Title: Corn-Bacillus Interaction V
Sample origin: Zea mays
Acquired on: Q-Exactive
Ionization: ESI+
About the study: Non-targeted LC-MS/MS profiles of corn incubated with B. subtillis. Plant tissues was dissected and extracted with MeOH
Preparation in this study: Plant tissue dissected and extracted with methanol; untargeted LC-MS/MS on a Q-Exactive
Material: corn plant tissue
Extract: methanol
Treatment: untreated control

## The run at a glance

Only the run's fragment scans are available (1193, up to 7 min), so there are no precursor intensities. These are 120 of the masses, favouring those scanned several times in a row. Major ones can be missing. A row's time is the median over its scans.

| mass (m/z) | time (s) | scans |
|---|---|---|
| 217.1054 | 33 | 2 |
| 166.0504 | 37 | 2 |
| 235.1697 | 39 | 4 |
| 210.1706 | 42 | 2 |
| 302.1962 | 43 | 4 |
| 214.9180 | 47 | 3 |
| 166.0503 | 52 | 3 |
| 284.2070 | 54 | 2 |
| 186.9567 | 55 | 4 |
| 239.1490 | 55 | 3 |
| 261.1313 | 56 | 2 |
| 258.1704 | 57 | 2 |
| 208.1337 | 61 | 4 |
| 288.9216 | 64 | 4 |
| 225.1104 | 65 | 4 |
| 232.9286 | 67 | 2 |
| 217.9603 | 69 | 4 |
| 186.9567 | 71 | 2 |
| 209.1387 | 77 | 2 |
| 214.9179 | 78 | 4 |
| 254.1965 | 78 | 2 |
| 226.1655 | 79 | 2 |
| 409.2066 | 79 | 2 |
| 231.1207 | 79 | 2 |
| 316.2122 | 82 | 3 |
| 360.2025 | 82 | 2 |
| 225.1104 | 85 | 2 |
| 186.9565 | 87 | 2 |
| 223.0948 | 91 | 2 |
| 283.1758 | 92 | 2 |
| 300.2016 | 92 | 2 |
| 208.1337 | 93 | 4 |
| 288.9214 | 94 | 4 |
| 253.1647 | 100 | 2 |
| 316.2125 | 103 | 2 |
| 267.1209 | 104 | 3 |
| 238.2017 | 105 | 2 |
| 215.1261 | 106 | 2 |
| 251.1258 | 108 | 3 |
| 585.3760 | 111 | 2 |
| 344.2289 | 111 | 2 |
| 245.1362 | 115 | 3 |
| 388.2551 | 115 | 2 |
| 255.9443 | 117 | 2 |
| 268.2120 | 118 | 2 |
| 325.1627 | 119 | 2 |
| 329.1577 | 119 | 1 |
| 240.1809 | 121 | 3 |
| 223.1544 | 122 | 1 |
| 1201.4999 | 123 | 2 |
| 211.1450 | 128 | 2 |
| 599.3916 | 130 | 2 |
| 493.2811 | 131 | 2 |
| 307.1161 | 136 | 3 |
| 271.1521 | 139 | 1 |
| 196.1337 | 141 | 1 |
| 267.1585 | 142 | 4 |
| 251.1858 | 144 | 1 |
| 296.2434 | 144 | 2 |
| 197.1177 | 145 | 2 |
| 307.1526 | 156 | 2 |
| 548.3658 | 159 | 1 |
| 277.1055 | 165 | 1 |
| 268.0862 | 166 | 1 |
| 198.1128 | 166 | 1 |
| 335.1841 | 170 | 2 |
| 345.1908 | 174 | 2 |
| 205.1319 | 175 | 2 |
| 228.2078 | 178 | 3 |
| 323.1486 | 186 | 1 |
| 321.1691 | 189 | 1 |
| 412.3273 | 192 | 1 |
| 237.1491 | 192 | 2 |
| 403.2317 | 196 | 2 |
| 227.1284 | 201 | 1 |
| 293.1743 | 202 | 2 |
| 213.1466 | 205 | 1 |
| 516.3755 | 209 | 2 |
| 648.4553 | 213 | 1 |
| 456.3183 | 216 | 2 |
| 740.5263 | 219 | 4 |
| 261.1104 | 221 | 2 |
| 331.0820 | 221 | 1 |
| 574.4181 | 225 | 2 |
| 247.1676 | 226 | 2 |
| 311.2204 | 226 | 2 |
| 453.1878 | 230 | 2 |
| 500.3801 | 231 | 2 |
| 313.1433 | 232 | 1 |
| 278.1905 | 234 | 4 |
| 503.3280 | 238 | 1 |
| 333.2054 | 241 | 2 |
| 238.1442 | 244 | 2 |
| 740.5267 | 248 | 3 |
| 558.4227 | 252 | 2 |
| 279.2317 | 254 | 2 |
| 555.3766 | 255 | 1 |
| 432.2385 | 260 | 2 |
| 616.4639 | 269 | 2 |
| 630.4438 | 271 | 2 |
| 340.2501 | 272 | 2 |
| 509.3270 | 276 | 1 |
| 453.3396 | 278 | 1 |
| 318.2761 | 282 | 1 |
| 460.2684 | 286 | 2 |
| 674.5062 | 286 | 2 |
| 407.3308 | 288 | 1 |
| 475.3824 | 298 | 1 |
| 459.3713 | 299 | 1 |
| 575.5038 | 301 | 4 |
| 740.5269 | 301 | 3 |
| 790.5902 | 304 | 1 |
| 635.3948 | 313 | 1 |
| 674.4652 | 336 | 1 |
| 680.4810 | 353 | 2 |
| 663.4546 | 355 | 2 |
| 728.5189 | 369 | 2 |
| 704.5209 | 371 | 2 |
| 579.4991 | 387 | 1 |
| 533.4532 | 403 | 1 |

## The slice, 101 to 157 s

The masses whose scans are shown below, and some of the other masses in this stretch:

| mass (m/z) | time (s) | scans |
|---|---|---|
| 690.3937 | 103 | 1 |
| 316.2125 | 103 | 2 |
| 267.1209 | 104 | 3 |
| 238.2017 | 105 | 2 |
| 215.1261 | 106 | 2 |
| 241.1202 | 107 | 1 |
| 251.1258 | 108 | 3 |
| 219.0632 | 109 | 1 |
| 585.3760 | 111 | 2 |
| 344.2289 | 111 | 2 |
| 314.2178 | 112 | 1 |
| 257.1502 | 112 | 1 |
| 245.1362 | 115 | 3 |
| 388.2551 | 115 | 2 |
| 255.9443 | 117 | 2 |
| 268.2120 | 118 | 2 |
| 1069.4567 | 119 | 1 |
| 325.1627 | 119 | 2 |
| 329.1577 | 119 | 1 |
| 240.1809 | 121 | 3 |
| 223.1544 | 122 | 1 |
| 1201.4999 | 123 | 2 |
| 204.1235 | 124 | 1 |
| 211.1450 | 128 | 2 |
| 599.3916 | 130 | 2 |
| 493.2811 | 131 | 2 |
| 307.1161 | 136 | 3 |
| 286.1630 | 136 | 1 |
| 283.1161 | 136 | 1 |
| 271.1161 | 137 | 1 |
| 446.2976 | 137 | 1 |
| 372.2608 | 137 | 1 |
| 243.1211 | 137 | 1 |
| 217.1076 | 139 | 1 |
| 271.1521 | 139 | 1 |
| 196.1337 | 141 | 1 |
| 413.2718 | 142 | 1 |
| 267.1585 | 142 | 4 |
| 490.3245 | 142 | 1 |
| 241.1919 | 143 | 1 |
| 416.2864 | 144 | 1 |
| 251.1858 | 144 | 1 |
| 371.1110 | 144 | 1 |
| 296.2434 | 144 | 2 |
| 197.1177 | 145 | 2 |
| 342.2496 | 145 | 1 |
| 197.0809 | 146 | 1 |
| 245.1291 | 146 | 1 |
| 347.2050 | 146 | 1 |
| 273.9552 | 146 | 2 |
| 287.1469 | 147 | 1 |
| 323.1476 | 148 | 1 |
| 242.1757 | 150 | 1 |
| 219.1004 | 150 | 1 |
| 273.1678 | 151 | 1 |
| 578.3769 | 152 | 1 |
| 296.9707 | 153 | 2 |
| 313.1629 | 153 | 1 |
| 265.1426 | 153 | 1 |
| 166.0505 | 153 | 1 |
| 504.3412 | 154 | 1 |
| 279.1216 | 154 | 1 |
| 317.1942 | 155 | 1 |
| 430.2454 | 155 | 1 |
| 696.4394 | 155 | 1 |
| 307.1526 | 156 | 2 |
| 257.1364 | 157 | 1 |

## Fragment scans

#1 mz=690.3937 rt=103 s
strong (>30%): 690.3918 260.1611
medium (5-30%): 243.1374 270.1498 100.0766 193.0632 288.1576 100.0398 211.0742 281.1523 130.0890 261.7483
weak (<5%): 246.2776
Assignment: Best formula C41H48FN7O2 as [M+H]+; not identified further.
Peak formulas, by exact mass:
  690.3918 precursor
  270.1498 C17H20NO2+
  260.1611 C12H18N7+
  193.0632 C7H6FN6+
  100.0766 C5H10NO+
  100.0398 C4H6NO2+

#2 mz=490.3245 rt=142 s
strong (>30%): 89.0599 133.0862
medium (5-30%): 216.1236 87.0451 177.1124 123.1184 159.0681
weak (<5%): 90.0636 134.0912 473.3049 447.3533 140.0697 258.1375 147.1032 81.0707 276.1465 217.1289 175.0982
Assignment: Ion formula probably C21H48NO11+. (p = 0.61).
Peak formulas, by exact mass:
  216.1236 C10H18NO4+
  177.1124 C8H17O4+
  133.0862 C6H13O3+
  89.0599 C4H9O2+
  87.0451 C4H7O2+

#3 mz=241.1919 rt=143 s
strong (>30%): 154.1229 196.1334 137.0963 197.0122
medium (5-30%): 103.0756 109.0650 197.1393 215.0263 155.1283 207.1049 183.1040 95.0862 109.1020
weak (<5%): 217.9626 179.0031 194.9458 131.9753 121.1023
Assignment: Ion C13H25N2O2+, likely [M+NH4]+ of C13H21NO2; structure open. (p = 0.79).
Peak formulas, by exact mass:
  196.1334 C11H18NO2+
  154.1229 C9H16NO+
  137.0963 C9H13O+
  121.1023 C9H13+
  109.1020 C8H13+
  109.0650 C7H9O+
  103.0756 C5H11O2+
  95.0862 C7H11+

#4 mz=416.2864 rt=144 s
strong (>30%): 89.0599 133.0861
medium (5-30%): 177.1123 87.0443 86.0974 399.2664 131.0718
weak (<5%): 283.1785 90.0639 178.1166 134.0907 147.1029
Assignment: Ion C18H42NO9+, likely [M+NH4]+ of C18H38O9; structure open. (p = 0.81). Class: Organooxygen compounds.
Possible structures for C18H38O9 [M+NH4]+ (probability):
  0.41 3,6,9,12,15,18,21,24-octaoxahexacosan-1-ol, CCOCCOCCOCCOCCOCCOCCOCCOCCO
  0.59 something else
Peak formulas, by exact mass:
  177.1123 C8H17O4+
  133.0861 C6H13O3+
  89.0599 C4H9O2+
  87.0443 C4H7O2+

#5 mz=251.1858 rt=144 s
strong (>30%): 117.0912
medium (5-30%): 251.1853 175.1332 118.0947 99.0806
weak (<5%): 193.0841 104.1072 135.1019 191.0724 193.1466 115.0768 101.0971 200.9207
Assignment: Ion C12H27O5+, likely [M+H]+ of C12H26O5; structure open. (p = 0.98). Class: Organooxygen compounds.
Possible structures for C12H26O5 [M+H]+ (probability):
  0.29 CC(O)COCC(C)OC(C)COCC(C)O
  0.18 Tetrapropylene glycol, CC(O)COC(C)COC(C)COC(C)CO
  0.17 CC(O)COC(C)COCC(C)OCC(C)O
  0.09 1-[2-[2-(2-hydroxypropoxy)propoxy]propoxy]propan-2-ol, CC(O)COCC(C)OCC(C)OCC(C)O
  0.09 3-[3-[3-(3-hydroxypropoxy)propoxy]propoxy]propan-1-ol, OCCCOCCCOCCCOCCCO
  0.18 something else
Peak formulas, by exact mass:
  251.1853 precursor
  175.1332 C9H19O3+
  135.1019 C6H15O3+
  117.0912 C6H13O2+
  99.0806 C6H11O+

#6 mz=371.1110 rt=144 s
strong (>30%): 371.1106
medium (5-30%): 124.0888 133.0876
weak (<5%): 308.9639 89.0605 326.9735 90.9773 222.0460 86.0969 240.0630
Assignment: Fragments with one fitting formula: 89.0605 C4H9O2+, 86.0969 C5H12N+.

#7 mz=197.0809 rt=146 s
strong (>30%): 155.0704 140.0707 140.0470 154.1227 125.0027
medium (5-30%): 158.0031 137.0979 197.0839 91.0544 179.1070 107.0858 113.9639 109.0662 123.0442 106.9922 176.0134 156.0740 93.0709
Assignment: Ion C10H13O4+, likely [M+H]+ of C10H12O4; structure open.

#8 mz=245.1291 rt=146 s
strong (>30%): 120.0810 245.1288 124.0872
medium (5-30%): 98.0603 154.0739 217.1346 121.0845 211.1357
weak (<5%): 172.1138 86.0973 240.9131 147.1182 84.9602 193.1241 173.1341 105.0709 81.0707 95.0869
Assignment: Tentatively cyclo(L-Phe-D-Pro), O=C1NC(Cc2ccccc2)C(=O)N2CCCC12 or a related isomer (C14H16N2O2, [M+H]+). (p = 0.68). Class: Carboxylic acids and derivatives.
Peak formulas, by exact mass:
  245.1288 precursor
  217.1346 C13H17N2O+
  154.0739 C7H10N2O2+•
  120.0810 C8H10N+
  98.0603 C5H8NO+

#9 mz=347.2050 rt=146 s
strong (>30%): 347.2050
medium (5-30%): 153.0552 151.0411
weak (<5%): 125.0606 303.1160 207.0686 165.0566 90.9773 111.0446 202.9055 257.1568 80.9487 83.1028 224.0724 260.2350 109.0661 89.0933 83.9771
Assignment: The ion is C15H32NaO7+. This ion alone may not settle the call.

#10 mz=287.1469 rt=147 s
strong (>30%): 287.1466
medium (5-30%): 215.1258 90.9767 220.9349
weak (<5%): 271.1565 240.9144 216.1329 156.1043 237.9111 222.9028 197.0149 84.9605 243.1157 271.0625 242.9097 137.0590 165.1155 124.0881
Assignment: Ion formula probably C12H24NaO6+.

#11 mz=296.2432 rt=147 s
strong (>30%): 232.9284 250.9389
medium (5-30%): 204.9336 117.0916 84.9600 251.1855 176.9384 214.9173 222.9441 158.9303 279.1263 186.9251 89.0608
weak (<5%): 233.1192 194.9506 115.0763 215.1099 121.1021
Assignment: Likely inorganic or metal-containing ion. A better scan would help confirm this. (p = 0.77)

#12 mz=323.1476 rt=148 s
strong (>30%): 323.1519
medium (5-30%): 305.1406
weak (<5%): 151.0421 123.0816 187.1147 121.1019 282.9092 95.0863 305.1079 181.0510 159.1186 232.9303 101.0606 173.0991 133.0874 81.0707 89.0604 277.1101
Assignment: Fragments with one fitting formula: 123.0816 C8H11O+, 121.1019 C9H13+, 101.0606 C5H9O2+, 95.0863 C7H11+, 89.0604 C4H9O2+, 81.0707 C6H9+.

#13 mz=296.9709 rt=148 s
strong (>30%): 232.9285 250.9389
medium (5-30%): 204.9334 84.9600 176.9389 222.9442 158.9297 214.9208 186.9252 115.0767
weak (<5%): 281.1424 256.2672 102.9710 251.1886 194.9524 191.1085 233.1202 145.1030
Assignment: Likely inorganic or metal-containing ion. (p = 0.80)

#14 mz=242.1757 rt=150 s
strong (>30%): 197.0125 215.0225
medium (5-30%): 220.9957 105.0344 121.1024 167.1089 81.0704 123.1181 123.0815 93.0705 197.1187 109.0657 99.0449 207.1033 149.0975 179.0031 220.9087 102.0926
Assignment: Ion formula probably C13H24NO3+. Some main peaks are unassigned, so the spectrum may be mixed.

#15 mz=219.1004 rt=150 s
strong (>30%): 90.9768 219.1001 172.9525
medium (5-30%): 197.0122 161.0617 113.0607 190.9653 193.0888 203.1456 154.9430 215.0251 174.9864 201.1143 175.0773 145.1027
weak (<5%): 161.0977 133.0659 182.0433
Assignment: The ion is C13H15O3+. A better scan would help confirm this. Some main peaks are unassigned, so the spectrum may be mixed.

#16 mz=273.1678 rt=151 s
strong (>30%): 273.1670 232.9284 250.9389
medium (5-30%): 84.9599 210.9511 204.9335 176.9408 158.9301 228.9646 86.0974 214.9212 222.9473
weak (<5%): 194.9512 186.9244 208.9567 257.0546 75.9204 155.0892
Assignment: Likely inorganic or metal-containing ion. (p = 0.80)

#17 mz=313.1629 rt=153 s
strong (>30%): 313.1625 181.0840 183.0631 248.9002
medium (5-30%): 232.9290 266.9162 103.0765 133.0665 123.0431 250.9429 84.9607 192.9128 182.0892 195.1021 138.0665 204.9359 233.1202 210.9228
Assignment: Ion formula probably C14H26NaO6+. A better scan would help confirm this.

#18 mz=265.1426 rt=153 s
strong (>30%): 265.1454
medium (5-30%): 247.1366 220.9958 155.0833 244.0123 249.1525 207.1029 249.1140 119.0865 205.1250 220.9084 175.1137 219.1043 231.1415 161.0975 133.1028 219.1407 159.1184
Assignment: Ion formula probably C15H21O4+.

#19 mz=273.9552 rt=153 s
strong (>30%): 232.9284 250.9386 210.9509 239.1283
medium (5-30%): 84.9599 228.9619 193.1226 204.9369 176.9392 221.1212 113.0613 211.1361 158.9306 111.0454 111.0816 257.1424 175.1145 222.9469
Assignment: Likely inorganic or metal-containing ion. A better scan would help confirm this. (p = 0.78)

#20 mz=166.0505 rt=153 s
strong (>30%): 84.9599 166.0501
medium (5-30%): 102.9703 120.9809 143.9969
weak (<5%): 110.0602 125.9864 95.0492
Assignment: Reads as calcium adduct ion (CaC2H12N3O3+). (p = 0.59)

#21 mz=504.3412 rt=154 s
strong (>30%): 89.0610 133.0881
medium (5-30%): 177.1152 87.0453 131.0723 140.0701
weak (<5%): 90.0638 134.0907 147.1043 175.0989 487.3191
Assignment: Ion formula probably C22H50NO11+. A better scan would help confirm this.

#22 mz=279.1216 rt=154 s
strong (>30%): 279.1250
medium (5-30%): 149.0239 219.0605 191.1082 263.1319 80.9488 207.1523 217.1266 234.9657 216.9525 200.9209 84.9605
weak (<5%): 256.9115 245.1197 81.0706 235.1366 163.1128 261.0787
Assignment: Ion formula probably C15H19O5+. A better scan would help confirm this.

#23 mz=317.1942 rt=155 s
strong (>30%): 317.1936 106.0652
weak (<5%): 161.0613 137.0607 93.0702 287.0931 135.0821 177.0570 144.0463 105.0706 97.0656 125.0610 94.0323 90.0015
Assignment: Fragments with one fitting formula: 106.0652 C7H8N+, 105.0706 C8H9+, 97.0656 C6H9O+, 93.0702 C7H9+.

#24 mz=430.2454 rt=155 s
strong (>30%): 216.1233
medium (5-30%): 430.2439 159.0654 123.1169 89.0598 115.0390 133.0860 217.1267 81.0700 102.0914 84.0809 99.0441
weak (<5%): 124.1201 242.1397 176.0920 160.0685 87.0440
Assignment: [M+H]+ of C21H35NO8, probably COC(=O)CCC(=O)OCCN1C(C)(C)CC(OC(=O)CCC(=O)OC)CC1(C)C. (p = 0.78). Class: Carboxylic acids and derivatives.
Possible structures for C21H35NO8 [M+H]+ (probability):
  0.78 COC(=O)CCC(=O)OCCN1C(C)(C)CC(OC(=O)CCC(=O)OC)CC1(C)C
  0.22 something else
Peak formulas, by exact mass:
  430.2439 precursor
  216.1233 C10H18NO4+
  159.0654 C7H11O4+ from *CCOC(=O)CCC(=O)OC
  133.0860 C6H13O3+
  123.1169 C9H15+
  115.0390 C5H7O3+ from *C(=O)CCC(=O)OC
  102.0914 C5H12NO+
  99.0441 C5H7O2+
  89.0598 C4H9O2+ from *CCC(=O)OC
  84.0809 C5H10N+ tetrahydropyridinium (piperidine type)
  81.0700 C6H9+

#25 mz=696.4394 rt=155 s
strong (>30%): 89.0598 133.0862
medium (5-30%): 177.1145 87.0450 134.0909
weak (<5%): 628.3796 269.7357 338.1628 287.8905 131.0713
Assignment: [M+NH4]+ of C30H62O16, probably HO-PEG15-OH, OCCOCCOCCOCCOCCOCCOCCOCCOCCOCCOCCOCCOCCOCCOCCO. (p = 0.89).
Possible structures for C30H62O16 [M+NH4]+ (probability):
  0.89 HO-PEG15-OH, OCCOCCOCCOCCOCCOCCOCCOCCOCCOCCOCCOCCOCCOCCOCCO
  0.11 something else
Peak formulas, by exact mass:
  177.1145 C11H15NO+•
  133.0862 C6H13O3+ from *CCOCCOCCO
  89.0598 C4H9O2+ from *CCOCCO
  87.0450 C4H7O2+

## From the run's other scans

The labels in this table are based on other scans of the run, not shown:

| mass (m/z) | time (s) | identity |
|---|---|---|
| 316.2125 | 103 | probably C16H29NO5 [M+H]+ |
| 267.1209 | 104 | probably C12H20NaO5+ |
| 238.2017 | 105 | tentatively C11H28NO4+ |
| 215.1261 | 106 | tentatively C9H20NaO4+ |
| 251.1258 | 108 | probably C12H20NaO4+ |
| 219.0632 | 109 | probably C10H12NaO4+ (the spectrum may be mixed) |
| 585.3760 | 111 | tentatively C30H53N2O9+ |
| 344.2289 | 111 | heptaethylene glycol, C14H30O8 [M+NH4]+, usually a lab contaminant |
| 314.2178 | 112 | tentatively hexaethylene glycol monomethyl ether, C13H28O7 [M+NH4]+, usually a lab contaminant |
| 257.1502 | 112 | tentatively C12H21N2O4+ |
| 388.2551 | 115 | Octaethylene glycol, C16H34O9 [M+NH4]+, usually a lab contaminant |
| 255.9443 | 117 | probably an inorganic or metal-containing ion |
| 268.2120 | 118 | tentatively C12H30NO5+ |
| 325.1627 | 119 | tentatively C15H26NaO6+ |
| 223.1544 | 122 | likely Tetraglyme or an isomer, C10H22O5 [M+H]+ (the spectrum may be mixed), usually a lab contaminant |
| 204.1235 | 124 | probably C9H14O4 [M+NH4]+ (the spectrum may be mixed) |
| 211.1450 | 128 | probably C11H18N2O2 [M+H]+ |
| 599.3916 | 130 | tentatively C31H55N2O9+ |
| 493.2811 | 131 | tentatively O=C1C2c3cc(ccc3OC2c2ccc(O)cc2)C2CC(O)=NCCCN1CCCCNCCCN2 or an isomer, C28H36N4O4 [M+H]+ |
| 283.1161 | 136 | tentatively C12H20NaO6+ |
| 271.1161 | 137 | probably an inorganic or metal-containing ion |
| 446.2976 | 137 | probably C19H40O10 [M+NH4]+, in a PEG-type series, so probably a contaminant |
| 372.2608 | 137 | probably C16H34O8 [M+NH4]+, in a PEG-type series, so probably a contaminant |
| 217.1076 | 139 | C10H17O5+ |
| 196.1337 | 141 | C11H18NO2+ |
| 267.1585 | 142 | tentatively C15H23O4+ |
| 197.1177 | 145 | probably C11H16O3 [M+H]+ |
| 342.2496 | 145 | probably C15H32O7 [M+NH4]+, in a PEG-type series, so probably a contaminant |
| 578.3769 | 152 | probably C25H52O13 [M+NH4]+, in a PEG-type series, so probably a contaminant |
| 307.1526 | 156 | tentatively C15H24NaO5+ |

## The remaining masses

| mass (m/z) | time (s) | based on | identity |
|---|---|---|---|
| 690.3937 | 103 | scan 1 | probably C41H48FN7O2 [M+H]+ |
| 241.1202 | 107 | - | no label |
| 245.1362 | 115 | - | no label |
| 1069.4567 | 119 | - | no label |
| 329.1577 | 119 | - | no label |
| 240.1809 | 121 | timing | probably [M+NH4]+ of the molecule that gives 223.1544 (likely Tetraglyme or an isomer), usually a lab contaminant |
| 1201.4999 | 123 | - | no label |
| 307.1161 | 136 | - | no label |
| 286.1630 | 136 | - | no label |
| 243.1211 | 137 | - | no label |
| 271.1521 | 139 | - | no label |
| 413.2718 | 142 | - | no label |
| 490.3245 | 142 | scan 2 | tentatively C21H48NO11+, in a PEG-type series, so probably a contaminant |
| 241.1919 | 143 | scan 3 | probably C13H21NO2 [M+NH4]+ |
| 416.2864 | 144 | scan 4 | probably C18H38O9 [M+NH4]+, in a PEG-type series, so probably a contaminant |
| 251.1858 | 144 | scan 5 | probably C12H26O5 [M+H]+ |
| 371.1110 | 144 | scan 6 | no label |
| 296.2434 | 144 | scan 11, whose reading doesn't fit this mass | no label |
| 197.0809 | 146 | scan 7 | probably C10H12O4 [M+H]+ |
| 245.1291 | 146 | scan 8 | tentatively cyclo(L-Phe-D-Pro) or an isomer, C14H16N2O2 [M+H]+ |
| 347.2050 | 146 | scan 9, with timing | probably [M+Na]+ of the molecule that gives 342.2496 (C15H32O7), in a PEG-type series, so probably a contaminant |
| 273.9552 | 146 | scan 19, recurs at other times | probably an inorganic or metal-containing ion (perhaps background, or a peak's tail) |
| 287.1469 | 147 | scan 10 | tentatively C12H24NaO6+ |
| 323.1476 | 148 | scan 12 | no label |
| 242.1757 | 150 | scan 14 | tentatively C13H24NO3+ (the spectrum may be mixed) |
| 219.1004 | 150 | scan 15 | probably C13H15O3+ (the spectrum may be mixed) |
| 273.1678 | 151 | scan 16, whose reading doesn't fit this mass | no label |
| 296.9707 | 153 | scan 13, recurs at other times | probably an inorganic or metal-containing ion (perhaps background, or a peak's tail) |
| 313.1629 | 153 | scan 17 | tentatively C14H26NaO6+ |
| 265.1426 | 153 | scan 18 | tentatively C15H21O4+ |
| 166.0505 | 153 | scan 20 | probably a calcium adduct ion |
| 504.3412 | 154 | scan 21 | tentatively C22H50NO11+, in a PEG-type series, so probably a contaminant |
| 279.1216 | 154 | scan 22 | tentatively C15H19O5+ |
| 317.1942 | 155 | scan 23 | no label |
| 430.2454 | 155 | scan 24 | likely COC(=O)CCC(=O)OCCN1C(C)(C)CC(OC(=O)CCC(=O)OC)CC1(C)C, C21H35NO8 [M+H]+, usually a lab contaminant |
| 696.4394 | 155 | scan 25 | likely HO-PEG15-OH, C30H62O16 [M+NH4]+, usually a lab contaminant |
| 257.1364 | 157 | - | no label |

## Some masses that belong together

- At 122 s, 2 masses probably come from one molecule, likely Tetraglyme or an isomer (C10H22O5), usually a lab contaminant: 223.1544 [M+H]+ and 240.1809 [M+NH4]+.
- At 145 s, 2 masses probably come from one molecule, C15H32O7, in a PEG-type series, so probably a contaminant: 342.2496 [M+NH4]+ and 347.2050 [M+Na]+.